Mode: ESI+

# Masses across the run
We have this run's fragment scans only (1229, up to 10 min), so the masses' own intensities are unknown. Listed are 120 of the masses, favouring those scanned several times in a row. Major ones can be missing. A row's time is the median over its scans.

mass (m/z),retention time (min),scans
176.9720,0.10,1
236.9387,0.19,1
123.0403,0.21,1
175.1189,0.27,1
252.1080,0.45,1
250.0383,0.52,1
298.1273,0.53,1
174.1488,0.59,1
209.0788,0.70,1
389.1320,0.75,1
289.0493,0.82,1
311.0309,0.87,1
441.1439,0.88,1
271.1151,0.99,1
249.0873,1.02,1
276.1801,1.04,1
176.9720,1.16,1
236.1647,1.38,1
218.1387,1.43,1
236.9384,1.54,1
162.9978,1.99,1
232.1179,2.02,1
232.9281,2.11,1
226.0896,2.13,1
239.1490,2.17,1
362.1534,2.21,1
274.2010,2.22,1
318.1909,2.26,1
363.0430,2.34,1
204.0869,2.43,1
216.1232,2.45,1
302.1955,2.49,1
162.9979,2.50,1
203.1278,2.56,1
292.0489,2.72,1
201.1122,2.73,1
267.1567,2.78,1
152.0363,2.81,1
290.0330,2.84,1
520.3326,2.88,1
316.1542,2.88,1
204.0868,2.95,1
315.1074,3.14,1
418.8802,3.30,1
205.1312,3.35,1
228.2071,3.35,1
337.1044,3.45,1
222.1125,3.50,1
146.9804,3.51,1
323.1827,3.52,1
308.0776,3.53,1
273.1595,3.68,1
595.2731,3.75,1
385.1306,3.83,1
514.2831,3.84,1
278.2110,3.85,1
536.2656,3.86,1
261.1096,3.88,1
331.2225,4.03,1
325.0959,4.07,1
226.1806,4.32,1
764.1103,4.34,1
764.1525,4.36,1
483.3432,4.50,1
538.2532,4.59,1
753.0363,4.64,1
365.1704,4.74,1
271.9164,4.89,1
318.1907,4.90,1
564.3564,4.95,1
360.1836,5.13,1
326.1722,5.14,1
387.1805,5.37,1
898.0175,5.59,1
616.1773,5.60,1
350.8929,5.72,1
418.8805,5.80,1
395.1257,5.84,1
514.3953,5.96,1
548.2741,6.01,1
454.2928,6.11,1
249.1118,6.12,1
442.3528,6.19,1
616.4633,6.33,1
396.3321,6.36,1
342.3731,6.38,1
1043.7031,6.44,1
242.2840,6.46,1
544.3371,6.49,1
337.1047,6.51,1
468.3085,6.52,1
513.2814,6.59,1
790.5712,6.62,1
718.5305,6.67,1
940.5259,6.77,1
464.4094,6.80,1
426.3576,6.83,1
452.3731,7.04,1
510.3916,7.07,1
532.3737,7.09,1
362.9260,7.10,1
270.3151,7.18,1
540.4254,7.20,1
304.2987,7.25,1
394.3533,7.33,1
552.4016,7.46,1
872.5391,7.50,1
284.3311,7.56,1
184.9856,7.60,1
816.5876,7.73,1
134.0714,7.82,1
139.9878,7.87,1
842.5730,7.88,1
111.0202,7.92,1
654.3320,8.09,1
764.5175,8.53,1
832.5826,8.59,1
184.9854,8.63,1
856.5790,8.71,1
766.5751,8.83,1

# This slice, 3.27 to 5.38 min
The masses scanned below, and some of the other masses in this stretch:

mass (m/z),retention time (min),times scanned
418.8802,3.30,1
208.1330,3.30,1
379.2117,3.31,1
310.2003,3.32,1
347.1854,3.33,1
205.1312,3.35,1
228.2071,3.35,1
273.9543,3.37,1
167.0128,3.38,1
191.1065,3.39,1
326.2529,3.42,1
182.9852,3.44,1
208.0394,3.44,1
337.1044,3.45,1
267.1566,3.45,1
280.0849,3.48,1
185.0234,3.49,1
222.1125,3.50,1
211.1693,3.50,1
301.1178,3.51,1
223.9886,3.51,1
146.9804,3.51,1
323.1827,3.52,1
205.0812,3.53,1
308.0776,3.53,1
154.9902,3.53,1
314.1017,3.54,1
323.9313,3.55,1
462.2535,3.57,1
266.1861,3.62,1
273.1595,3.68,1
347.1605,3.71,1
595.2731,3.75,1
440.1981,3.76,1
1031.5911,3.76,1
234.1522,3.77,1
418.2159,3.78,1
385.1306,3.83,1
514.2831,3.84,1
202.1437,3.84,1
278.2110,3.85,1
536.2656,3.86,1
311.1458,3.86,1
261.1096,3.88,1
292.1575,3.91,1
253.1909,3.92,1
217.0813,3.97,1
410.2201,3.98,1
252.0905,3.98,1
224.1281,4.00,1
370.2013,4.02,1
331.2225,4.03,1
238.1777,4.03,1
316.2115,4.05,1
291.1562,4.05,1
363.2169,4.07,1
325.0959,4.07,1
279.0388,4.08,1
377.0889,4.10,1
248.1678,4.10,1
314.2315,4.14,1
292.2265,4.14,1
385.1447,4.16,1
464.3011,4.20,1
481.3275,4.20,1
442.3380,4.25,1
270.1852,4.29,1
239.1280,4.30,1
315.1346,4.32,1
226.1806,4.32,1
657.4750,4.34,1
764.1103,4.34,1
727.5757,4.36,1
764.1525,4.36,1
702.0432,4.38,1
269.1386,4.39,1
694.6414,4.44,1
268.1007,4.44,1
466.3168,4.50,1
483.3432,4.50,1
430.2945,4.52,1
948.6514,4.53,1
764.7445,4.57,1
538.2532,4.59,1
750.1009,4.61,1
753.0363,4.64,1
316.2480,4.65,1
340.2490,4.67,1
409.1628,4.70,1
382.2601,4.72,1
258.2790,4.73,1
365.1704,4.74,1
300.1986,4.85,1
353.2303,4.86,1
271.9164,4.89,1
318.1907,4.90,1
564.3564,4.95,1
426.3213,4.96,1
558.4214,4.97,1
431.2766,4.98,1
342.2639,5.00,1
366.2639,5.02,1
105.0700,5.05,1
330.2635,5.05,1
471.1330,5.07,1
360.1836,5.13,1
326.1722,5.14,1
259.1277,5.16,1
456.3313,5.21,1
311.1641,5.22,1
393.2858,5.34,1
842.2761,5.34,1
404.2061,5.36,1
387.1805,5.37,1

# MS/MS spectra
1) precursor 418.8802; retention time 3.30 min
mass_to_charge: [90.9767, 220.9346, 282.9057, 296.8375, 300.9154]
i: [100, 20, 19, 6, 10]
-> Reads as inorganic or metal-containing ion.

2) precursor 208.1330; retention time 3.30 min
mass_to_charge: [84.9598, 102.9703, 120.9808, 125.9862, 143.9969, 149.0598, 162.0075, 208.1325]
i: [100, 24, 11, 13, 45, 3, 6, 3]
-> Ion formula probably C12H18NO2+. Much of the strong signal is not assigned to this ion.

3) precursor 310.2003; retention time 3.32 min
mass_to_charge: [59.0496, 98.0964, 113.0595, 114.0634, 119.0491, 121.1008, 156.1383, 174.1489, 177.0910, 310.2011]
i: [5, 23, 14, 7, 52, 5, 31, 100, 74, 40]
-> Ion formula probably C17H28NO4+.
Fragment ions:
59.0496 C3H7O+
98.0964 C6H12N+
113.0595 C6H9O2+ (C11H19NO2 lost)
119.0491 C8H7O+ (C9H21NO3 lost)
121.1008 C9H13+ (C8H15NO4 lost)
156.1383 C9H18NO+ (C8H10O3 lost)
174.1489 C9H20NO2+ (C8H8O2 lost)
177.0910 C11H13O2+ (C6H15NO2 lost)
310.2011 C17H28NO4+ precursor

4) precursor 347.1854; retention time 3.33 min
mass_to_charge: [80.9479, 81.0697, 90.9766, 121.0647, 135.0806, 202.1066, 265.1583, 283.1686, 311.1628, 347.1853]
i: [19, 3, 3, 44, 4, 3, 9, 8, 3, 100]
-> Likely formula C20H26O5 ([M+H]+, ion C20H27O5+).
Fragment ions:
81.0697 C6H9+
121.0647 C8H9O+
135.0806 C9H11O+
265.1583 C19H21O+
283.1686 C19H23O2+ (CH2O2 + H2O lost)
347.1853 C20H27O5+ precursor
Structure candidates for C20H26O5 [M+H]+, most likely first:
CC12CCC(=O)C=C1CCC1C2C(=O)CC2(C)C1CCC2(O)C(=O)O 0.50
CC12CCC(=O)C=C1CCC1C2C(O)CC23OC2(C(=O)CO)CCC13 0.07
not listed 0.43

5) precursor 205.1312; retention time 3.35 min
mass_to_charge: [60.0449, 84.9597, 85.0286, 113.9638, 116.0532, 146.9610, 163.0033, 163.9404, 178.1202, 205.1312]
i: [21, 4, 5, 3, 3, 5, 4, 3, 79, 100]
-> Losses from the precursor: HCN to 178.1202. Fragments with one fitting formula: 60.0449 C2H6NO+.

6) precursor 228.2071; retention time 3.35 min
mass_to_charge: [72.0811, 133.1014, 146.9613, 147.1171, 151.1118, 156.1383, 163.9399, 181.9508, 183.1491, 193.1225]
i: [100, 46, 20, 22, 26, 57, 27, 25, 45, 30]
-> Ion formula probably C12H26N3O+. A better scan would help confirm this.

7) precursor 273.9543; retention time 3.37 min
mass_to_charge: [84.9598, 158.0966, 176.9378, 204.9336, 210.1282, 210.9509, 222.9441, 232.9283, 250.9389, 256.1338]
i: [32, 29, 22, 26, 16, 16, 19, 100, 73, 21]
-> Reads as inorganic or metal-containing ion.

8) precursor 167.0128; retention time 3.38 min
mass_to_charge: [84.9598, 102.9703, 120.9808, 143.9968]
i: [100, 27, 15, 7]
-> Reads as inorganic or metal-containing ion.

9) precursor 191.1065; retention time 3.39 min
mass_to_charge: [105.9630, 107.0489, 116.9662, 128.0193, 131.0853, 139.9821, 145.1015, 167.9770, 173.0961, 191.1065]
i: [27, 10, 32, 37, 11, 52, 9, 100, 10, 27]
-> Ion formula probably C12H15O2+. This ion alone may not settle the call. Much of the strong signal is not assigned to this ion.

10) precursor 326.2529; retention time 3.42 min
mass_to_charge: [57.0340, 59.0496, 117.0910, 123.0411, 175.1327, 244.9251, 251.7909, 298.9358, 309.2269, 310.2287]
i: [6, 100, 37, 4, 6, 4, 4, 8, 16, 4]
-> [M+NH4]+ of C15H32O6; best candidate, uncertain: PPG (5), CC(O)COC(C)COC(C)COC(C)COC(C)CO.
Fragment ions:
57.0340 C3H5O+
59.0496 C3H7O+
117.0910 C6H13O2+
175.1327 C9H19O3+
309.2269 C15H33O6+ (NH3 lost)
Structure candidates for C15H32O6 [M+NH4]+, most likely first:
PPG (5), CC(O)COC(C)COC(C)COC(C)COC(C)CO 0.70
OCCCOCCCOCCCOCCCOCCCO 0.09
CC(O)COCC(C)OC(C)COCC(C)OC(C)CO 0.03
not listed 0.18

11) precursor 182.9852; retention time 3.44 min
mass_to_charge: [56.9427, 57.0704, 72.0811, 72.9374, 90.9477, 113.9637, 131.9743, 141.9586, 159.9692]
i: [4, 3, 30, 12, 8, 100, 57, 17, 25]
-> Probably not a sample metabolite as such: iron adduct ion, FeC5H7N2O2+.

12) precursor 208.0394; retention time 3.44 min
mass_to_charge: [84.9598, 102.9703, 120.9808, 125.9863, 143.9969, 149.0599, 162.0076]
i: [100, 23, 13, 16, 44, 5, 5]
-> Probably not a sample metabolite as such: calcium adduct ion, CaC7H10N3O2+.

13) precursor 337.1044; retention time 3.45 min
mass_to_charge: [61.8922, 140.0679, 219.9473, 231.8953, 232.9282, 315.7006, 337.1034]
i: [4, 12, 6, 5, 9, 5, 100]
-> Composition C18H18NaO5+; not identified further. This ion alone may not settle the call.

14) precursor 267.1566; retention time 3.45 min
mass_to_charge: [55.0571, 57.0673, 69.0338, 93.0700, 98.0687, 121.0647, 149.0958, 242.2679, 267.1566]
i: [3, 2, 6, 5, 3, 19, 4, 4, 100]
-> Ion formula probably C13H24NaO4+.
Fragment ions:
69.0338 C4H5O+ (C9H19NaO3 lost)
93.0700 C7H9+
121.0647 C8H9O+
149.0958 C10H13O+
267.1566 C13H24NaO4+ precursor

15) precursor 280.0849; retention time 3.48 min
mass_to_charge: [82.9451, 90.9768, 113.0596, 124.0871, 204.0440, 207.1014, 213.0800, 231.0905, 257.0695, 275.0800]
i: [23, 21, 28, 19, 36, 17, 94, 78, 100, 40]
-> Fragments with one fitting formula: 124.0871 C6H10N3+, 113.0596 C6H9O2+.

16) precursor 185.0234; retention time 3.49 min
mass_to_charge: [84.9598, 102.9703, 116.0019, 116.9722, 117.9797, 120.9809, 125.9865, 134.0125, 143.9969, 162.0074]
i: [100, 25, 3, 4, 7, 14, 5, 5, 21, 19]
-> Probably not a sample metabolite as such: calcium adduct ion, CaC5H9N2O3+.

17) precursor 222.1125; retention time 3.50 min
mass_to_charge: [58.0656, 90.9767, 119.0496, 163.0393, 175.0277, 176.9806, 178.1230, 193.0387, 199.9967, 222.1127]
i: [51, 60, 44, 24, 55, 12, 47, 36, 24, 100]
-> Composition C12H16NO3+; not identified further. A better scan would help confirm this.

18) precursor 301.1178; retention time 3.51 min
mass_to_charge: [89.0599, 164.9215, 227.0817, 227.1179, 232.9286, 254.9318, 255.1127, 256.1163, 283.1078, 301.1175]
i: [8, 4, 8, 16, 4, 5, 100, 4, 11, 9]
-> Likely formula C16H16N2O4 ([M+H]+, ion C16H17N2O4+).
Fragment ions:
227.0817 C13H11N2O2+ (C3H6O2 lost)
227.1179 C14H15N2O+ (C2H2O3 lost)
255.1127 C15H15N2O2+ (CH2O2 lost)
283.1078 C16H15N2O3+ (H2O lost)
301.1175 C16H17N2O4+ precursor
Structure candidates for C16H16N2O4 [M+H]+, most likely first:
C=CC1=C(C)C(=CC2=C(C)C(=CCC(=O)O)C(=O)N2)NC1=O (in silico) 0.05
C=CC1=C(C)C(=O)NC1=CC1=C(C)C(=CCC(=O)O)C(=O)N1 (in silico) 0.05
not listed 0.90

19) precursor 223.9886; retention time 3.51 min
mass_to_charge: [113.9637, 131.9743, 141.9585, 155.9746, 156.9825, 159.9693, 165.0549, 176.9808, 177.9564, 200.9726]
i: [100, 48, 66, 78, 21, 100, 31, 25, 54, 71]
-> Reads as inorganic or metal-containing ion.

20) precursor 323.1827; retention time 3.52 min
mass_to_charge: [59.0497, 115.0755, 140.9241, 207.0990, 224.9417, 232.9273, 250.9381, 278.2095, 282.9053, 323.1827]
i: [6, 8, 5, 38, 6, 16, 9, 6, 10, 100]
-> Fragments with one fitting formula: 115.0755 C6H11O2+, 59.0497 C3H7O+.

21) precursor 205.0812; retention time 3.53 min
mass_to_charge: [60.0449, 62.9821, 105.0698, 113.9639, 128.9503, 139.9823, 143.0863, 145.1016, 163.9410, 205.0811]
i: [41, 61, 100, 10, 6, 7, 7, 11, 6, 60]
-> Fragments with one fitting formula: 145.1016 C11H13+, 105.0698 C8H9+, 60.0449 C2H6NO+.

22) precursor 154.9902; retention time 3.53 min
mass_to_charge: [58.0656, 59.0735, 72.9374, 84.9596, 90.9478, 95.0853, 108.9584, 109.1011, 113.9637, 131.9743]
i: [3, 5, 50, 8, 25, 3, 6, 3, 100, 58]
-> Reads as inorganic or metal-containing ion.

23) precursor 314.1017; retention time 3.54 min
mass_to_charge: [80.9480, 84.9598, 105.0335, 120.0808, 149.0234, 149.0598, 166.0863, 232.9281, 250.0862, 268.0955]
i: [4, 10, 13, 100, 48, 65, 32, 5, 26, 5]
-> [M+H]+ of C17H15NO5, probably 2-[(1-carboxy-2-phenylethyl)carbamoyl]benzoic acid, O=C(O)c1ccccc1C(=O)NC(Cc1ccccc1)C(=O)O.
Fragment ions:
105.0335 C7H5O+ benzoyl
120.0808 C8H10N+ phenylalanine immonium
149.0234 C8H5O3+ (C9H11NO2 lost)
149.0598 C9H9O2+ (C8H7NO3 lost)
166.0863 C9H12NO2+ (C8H4O3 lost)
250.0862 C16H12NO2+ (CH2O2 + H2O lost)
Structure candidates for C17H15NO5 [M+H]+, most likely first:
2-[(1-carboxy-2-phenylethyl)carbamoyl]benzoic acid, O=C(O)c1ccccc1C(=O)NC(Cc1ccccc1)C(=O)O 0.76
not listed 0.24

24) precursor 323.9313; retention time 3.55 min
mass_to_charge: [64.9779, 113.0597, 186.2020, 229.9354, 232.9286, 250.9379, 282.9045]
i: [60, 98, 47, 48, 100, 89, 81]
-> Reads as inorganic or metal-containing ion.

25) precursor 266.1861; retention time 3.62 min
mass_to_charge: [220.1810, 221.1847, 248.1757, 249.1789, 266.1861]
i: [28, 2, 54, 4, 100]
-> Likely formula C14H23N3O2 ([M+H]+, ion C14H24N3O2+).
Fragment ions:
220.1810 C13H22N3+ (CH2O2 lost)
248.1757 C14H22N3O+ (H2O lost)
266.1861 C14H24N3O2+ precursor

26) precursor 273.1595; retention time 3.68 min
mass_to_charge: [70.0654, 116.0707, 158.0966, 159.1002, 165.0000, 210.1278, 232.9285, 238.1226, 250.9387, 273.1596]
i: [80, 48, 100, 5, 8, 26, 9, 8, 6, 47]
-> Ion formula probably C16H21N2O2+.
Fragment ions:
70.0654 C4H8N+
116.0707 C5H10NO2+ (C11H11N lost)
158.0966 C11H12N+ (C5H9NO2 lost)
210.1278 C15H16N+ (CH5NO2 lost)
238.1226 C16H16NO+ (H2O + NH3 lost)
273.1596 C16H21N2O2+ precursor

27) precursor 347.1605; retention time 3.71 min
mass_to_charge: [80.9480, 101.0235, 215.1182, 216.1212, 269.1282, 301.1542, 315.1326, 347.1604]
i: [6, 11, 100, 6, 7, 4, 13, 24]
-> Likely formula C18H22N2O5 ([M+H]+, ion C18H23N2O5+).
Fragment ions:
101.0235 C4H5O3+
215.1182 C13H15N2O+ (C5H8O4 lost)
269.1282 C16H17N2O2+ (C2H6O3 lost)
301.1542 C17H21N2O3+ (CH2O2 lost)
347.1604 C18H23N2O5+ precursor

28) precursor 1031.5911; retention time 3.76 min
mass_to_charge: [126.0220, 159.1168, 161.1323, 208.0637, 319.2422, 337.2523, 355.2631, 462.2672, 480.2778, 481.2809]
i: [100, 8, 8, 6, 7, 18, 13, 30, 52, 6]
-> Composition C52H91N2O14S2+; not identified further.
Fragment ions:
126.0220 C2H8NO3S+
159.1168 C12H15+
161.1323 C12H17+
208.0637 C7H14NO4S+
355.2631 C24H35O2+
462.2672 C26H40NO4S+
480.2778 C26H42NO5S+

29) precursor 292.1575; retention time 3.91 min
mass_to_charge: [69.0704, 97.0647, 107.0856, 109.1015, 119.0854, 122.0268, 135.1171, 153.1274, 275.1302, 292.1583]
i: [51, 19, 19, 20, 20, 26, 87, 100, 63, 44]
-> Likely formula C13H25NO4S ([M+H]+, ion C13H26NO4S+).
Fragment ions:
69.0704 C5H9+
97.0647 C6H9O+ (C7H17NO3S lost)
107.0856 C8H11+
109.1015 C8H13+ (C5H13NO4S lost)
119.0854 C9H11+
122.0268 C3H8NO2S+ (C10H18O2 lost)
135.1171 C10H15+
153.1274 C10H17O+ (C3H9NO3S lost)
275.1302 C13H23O4S+ (NH3 lost)
292.1583 C13H26NO4S+ precursor
Structure candidates for C13H25NO4S [M+H]+, most likely first:
CCCCCCCC(CC(=O)O)SCC(N)C(=O)O (in silico) 0.17
not listed 0.83

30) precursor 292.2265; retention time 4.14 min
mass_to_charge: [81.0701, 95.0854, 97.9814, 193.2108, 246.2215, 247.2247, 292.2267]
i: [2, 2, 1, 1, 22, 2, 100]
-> Composition C18H30NO2+; not identified further.
Fragment ions:
81.0701 C6H9+
95.0854 C7H11+ (C11H19NO2 lost)
246.2215 C17H28N+ (CH2O2 lost)
292.2267 C18H30NO2+ precursor

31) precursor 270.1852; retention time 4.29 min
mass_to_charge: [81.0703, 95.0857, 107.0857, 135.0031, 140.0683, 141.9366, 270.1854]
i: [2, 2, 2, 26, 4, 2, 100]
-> Fragments with one fitting formula: 107.0857 C8H11+, 95.0857 C7H11+, 81.0703 C6H9+.

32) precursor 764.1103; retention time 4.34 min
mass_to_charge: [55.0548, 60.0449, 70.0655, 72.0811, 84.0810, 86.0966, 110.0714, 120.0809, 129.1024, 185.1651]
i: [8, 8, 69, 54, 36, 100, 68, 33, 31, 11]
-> Fragments with one fitting formula: 129.1024 C6H13N2O+, 120.0809 C8H10N+, 110.0714 C5H8N3+, 86.0966 C5H12N+, 84.0810 C5H10N+, 72.0811 C4H10N+, 70.0655 C4H8N+, 60.0449 C2H6NO+, 55.0548 C4H7+.

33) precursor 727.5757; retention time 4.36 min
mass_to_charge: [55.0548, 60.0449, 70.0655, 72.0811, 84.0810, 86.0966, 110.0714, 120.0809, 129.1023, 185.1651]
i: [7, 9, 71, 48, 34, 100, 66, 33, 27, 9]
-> Fragments with one fitting formula: 129.1023 C6H13N2O+, 120.0809 C8H10N+, 110.0714 C5H8N3+, 86.0966 C5H12N+, 84.0810 C5H10N+, 72.0811 C4H10N+, 70.0655 C4H8N+, 60.0449 C2H6NO+, 55.0548 C4H7+.

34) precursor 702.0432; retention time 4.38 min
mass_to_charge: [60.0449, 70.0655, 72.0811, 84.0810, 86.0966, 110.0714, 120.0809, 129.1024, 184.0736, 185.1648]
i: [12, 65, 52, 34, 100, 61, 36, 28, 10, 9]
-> Fragments with one fitting formula: 129.1024 C6H13N2O+, 120.0809 C8H10N+, 110.0714 C5H8N3+, 86.0966 C5H12N+, 84.0810 C5H10N+, 72.0811 C4H10N+, 70.0655 C4H8N+, 60.0449 C2H6NO+.

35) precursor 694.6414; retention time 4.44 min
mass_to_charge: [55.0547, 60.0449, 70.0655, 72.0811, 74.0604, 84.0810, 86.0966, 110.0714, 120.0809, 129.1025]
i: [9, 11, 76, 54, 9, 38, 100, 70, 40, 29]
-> Fragments with one fitting formula: 129.1025 C6H13N2O+, 120.0809 C8H10N+, 110.0714 C5H8N3+, 86.0966 C5H12N+, 84.0810 C5H10N+, 74.0604 C3H8NO+, 72.0811 C4H10N+, 70.0655 C4H8N+, 60.0449 C2H6NO+, 55.0547 C4H7+.

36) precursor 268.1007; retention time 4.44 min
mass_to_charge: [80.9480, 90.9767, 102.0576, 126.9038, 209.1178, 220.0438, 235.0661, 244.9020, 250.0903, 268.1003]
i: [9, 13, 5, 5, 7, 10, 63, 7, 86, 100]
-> Tentative formulas, best first: C13H18NO3S+ 0.69. The first would be C13H17NO3S as [M+H]+. Under C13H18NO3S+: assigned ions: 250.0903 C13H16NO2S+, 209.1178 C12H17O3+. Losses from the precursor: H2O to 250.0903.

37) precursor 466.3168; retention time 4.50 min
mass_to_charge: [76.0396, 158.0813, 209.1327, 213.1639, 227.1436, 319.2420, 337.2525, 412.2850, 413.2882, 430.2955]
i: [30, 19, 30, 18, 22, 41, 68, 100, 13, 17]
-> glycocholic acid, C26H43NO6, [M+H]+, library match (level 2). SMILES CC(CCC(=O)NCC(=O)O)C1CCC2C3C(O)CC4CC(O)CCC4(C)C3CC(O)C12C.
Fragment ions:
76.0396 C2H6NO2+
158.0813 C7H12NO3+
209.1327 C16H17+
213.1639 C16H21+
227.1436 C16H19O+
319.2420 C24H31+
337.2525 C24H33O+
412.2850 C26H38NO3+ (3 H2O lost)
430.2955 C26H40NO4+ (2 H2O lost)

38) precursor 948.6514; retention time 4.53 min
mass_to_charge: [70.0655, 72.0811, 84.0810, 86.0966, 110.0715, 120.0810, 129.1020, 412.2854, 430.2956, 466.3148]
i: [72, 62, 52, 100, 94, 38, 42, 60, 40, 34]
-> Comes out with scan 37, and together they fit one molecule, C26H43NO6, as [M+H]+ there and [2M+NH4]+ here. glycocholic acid, CC(CCC(=O)NCC(=O)O)C1CCC2C3C(O)CC4CC(O)CCC4(C)C3CC(O)C12C or a close isomer (C26H43NO6, [2M+NH4]+). This ion alone may not settle the call.
Fragment ions:
70.0655 C4H8N+
72.0811 C4H10N+
84.0810 C5H10N+
86.0966 C5H12N+
110.0715 C5H8N3+
120.0810 C8H10N+
129.1020 C6H13N2O+
412.2854 C26H38NO3+
430.2956 C26H40NO4+
466.3148 C26H44NO6+

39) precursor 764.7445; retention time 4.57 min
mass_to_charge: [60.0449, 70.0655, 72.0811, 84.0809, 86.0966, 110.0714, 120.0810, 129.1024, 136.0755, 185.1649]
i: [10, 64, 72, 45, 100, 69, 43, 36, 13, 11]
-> Fragments with one fitting formula: 136.0755 C8H10NO+, 129.1024 C6H13N2O+, 120.0810 C8H10N+, 110.0714 C5H8N3+, 86.0966 C5H12N+, 84.0809 C5H10N+, 72.0811 C4H10N+, 70.0655 C4H8N+, 60.0449 C2H6NO+.

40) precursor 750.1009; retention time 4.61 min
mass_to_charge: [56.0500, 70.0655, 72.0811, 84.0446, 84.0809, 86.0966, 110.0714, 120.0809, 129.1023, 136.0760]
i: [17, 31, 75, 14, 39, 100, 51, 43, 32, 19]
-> Fragments with one fitting formula: 136.0760 C8H10NO+, 129.1023 C6H13N2O+, 120.0809 C8H10N+, 110.0714 C5H8N3+, 86.0966 C5H12N+, 84.0809 C5H10N+, 84.0446 C4H6NO+, 72.0811 C4H10N+, 70.0655 C4H8N+, 56.0500 C3H6N+.

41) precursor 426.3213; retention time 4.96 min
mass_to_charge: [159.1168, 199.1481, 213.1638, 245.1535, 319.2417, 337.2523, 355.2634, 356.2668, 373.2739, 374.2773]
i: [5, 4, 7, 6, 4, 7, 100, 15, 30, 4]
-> [M+NH4]+, C24H40O5, CC(CCC(=O)O)C1CCC2C3C(O)CC4CC(O)CCC4(C)C3CC(O)C12C, cholic acid [level 2].
Fragment ions:
159.1168 C12H15+
199.1481 C15H19+
213.1638 C16H21+
337.2523 C24H33O+
355.2634 C24H35O2+
373.2739 C24H37O3+ (2 H2O + NH3 lost)

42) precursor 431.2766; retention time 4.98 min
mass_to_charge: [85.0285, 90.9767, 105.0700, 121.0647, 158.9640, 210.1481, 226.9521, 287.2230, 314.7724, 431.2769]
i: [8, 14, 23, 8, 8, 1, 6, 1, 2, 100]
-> Comes out with scan 41, and together they fit one molecule, C24H40O5, as [M+NH4]+ there and [M+Na]+ here. cholic acid, CC(CCC(=O)O)C1CCC2C3C(O)CC4CC(O)CCC4(C)C3CC(O)C12C or a close isomer (C24H40O5, [M+Na]+). This ion alone may not settle the call.
Fragment ions:
85.0285 C4H5O2+
105.0700 C8H9+
121.0647 C8H9O+
287.2230 C16H31O4+ (C8H9NaO lost)
431.2769 C24H40NaO5+ precursor

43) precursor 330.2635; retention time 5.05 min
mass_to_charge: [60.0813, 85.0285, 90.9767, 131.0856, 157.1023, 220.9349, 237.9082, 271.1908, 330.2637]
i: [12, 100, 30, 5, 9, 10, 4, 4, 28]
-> CAR 11:0, C18H35NO4, [M+H]+; acylcarnitine by its class-specific fragments. Branching and the place of the chain on the backbone are not determined.
Fragment ions:
60.0813 C3H10N+
85.0285 C4H5O2+
131.0856 C10H11+
271.1908 C15H27O4+ (C3H9N lost)
330.2637 C18H36NO4+ precursor

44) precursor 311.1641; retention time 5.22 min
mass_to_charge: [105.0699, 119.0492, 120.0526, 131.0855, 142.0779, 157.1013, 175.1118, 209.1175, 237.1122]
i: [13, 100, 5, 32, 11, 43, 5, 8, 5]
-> Ion formula probably C20H23O3+. This ion alone may not settle the call.
Fragment ions:
105.0699 C8H9+
119.0492 C8H7O+ (C12H16O2 lost)
131.0855 C10H11+ (C10H12O3 lost)
142.0779 C11H10+•
157.1013 C12H13+ (C8H10O3 lost)
175.1118 C12H15O+ (C8H8O2 lost)
209.1175 C12H17O3+ (C8H6 lost)

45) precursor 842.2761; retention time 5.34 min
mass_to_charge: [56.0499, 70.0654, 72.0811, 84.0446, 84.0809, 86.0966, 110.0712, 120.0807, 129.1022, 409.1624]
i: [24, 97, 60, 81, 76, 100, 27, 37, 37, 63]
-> Fragments with one fitting formula: 129.1022 C6H13N2O+, 120.0807 C8H10N+, 110.0712 C5H8N3+, 86.0966 C5H12N+, 84.0809 C5H10N+, 84.0446 C4H6NO+, 72.0811 C4H10N+, 70.0654 C4H8N+, 56.0499 C3H6N+.

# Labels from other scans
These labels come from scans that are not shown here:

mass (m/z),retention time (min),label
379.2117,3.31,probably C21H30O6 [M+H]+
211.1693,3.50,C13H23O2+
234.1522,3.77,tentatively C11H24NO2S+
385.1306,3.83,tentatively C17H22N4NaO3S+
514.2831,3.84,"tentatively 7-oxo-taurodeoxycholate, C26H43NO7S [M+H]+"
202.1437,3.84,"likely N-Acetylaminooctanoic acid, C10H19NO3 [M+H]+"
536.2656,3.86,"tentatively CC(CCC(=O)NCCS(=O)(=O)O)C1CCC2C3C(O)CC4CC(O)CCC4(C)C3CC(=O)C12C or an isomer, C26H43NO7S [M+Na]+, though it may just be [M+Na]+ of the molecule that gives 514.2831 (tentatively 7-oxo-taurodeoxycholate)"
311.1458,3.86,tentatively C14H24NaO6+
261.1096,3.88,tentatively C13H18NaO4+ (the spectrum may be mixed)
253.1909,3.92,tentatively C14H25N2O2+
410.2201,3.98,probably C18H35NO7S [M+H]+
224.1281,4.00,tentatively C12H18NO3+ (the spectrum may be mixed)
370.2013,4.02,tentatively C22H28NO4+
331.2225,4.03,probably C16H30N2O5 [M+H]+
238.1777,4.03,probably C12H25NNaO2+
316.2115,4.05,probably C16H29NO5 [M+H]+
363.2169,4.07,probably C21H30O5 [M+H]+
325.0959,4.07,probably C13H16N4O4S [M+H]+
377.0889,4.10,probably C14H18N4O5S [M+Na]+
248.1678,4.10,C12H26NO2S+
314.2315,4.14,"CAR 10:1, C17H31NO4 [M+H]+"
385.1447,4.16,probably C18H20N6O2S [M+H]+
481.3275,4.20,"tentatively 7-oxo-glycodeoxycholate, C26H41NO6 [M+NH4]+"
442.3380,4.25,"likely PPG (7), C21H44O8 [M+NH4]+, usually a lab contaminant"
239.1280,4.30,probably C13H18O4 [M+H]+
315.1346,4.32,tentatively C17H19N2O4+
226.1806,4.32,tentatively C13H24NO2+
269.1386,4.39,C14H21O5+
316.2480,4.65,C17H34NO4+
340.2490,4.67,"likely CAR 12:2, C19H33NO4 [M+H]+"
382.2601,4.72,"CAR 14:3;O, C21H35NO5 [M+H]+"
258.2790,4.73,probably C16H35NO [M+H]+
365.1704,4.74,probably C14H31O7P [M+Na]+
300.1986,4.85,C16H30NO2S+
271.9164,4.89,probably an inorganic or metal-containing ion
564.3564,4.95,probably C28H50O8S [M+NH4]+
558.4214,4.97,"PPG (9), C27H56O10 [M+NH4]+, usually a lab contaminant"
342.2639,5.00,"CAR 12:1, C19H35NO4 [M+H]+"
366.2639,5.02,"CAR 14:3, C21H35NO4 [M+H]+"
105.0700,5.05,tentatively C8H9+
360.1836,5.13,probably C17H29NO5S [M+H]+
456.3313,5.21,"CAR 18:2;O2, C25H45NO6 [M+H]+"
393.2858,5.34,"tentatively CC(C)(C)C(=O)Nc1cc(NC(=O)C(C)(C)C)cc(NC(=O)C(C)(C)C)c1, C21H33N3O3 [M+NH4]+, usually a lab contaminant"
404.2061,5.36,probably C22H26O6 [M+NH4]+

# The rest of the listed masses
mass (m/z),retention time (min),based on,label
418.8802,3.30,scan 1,probably an inorganic or metal-containing ion
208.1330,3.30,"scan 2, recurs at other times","tentatively C12H18NO2+ (the spectrum may be mixed) (perhaps background, or a peak's tail)"
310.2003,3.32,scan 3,tentatively C17H28NO4+
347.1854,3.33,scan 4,probably C20H26O5 [M+H]+
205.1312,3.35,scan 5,unknown
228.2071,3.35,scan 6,tentatively C12H26N3O+
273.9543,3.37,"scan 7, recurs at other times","probably an inorganic or metal-containing ion (perhaps background, or a peak's tail)"
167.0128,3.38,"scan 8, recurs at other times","probably an inorganic or metal-containing ion (perhaps background, or a peak's tail)"
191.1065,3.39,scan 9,tentatively C12H15O2+ (the spectrum may be mixed)
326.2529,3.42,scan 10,"tentatively PPG (5), C15H32O6 [M+NH4]+, usually a lab contaminant"
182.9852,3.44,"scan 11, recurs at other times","probably an iron adduct ion (perhaps background, or a peak's tail)"
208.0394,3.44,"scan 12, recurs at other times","probably a calcium adduct ion (perhaps background, or a peak's tail)"
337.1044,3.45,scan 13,probably C18H18NaO5+
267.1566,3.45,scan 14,tentatively C13H24NaO4+
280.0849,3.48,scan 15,unknown
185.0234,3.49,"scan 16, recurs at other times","probably a calcium adduct ion (perhaps background, or a peak's tail)"
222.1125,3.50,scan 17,probably C12H16NO3+
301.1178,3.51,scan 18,probably C16H16N2O4 [M+H]+
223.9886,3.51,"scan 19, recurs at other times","probably an inorganic or metal-containing ion (perhaps background, or a peak's tail)"
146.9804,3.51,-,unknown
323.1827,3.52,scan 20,unknown
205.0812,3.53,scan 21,unknown
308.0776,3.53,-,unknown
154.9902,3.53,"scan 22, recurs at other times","probably an inorganic or metal-containing ion (perhaps background, or a peak's tail)"
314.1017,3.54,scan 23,"likely 2-[(1-carboxy-2-phenylethyl)carbamoyl]benzoic acid, C17H15NO5 [M+H]+"
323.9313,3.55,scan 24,probably an inorganic or metal-containing ion
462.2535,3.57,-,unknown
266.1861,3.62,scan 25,probably C14H23N3O2 [M+H]+
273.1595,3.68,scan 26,tentatively C16H21N2O2+
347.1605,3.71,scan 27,probably C18H22N2O5 [M+H]+
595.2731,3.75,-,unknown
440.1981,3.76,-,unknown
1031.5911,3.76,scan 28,C52H91N2O14S2+
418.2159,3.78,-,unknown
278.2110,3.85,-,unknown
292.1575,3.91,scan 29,probably C13H25NO4S [M+H]+
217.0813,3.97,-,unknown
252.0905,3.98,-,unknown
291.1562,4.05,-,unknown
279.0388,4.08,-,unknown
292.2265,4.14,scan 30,C18H30NO2+
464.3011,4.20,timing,probably [M+H]+ of the molecule that gives 481.3275 (tentatively 7-oxo-glycodeoxycholate)
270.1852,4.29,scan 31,unknown
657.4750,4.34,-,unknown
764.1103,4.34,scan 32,unknown
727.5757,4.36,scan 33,unknown
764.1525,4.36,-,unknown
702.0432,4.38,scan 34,unknown
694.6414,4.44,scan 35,unknown
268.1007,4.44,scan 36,unknown
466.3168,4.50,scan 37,"putatively glycocholic acid, C26H43NO6 [M+H]+"
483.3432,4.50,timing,probably [M+NH4]+ of the molecule that gives 466.3168 (putatively glycocholic acid)
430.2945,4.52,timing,probably [M+H-2H2O]+ of the molecule that gives 466.3168 (putatively glycocholic acid)
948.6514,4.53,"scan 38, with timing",probably [2M+NH4]+ of the molecule that gives 466.3168 (putatively glycocholic acid)
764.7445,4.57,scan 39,unknown
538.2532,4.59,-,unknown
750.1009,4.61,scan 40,unknown
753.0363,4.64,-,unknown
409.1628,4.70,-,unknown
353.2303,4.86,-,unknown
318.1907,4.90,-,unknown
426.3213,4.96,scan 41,"putatively cholic acid, C24H40O5 [M+NH4]+"
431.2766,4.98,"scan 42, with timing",probably [M+Na]+ of the molecule that gives 426.3213 (putatively cholic acid)
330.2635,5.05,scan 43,"CAR 11:0, C18H35NO4 [M+H]+"
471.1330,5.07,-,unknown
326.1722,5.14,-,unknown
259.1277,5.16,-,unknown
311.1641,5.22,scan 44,tentatively C20H23O3+
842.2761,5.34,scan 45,unknown
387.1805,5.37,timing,probably [M+H]+ of the molecule that gives 404.2061 (C22H26O6)

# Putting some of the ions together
- At 4.20 min, 2 masses probably come from one molecule, tentatively 7-oxo-glycodeoxycholate (C26H41NO6): 481.3275 [M+NH4]+ and 464.3011 [M+H]+.
- At 4.50 min, 4 masses probably come from one molecule, putatively glycocholic acid (C26H43NO6): 466.3168 [M+H]+, 483.3432 [M+NH4]+, 430.2945 [M+H-2H2O]+ and 948.6514 [2M+NH4]+.
- At 4.96 min, 2 masses probably come from one molecule, putatively cholic acid (C24H40O5): 426.3213 [M+NH4]+ and 431.2766 [M+Na]+.
- At 5.36 min, 2 masses probably come from one molecule, C22H26O6: 404.2061 [M+NH4]+ and 387.1805 [M+H]+.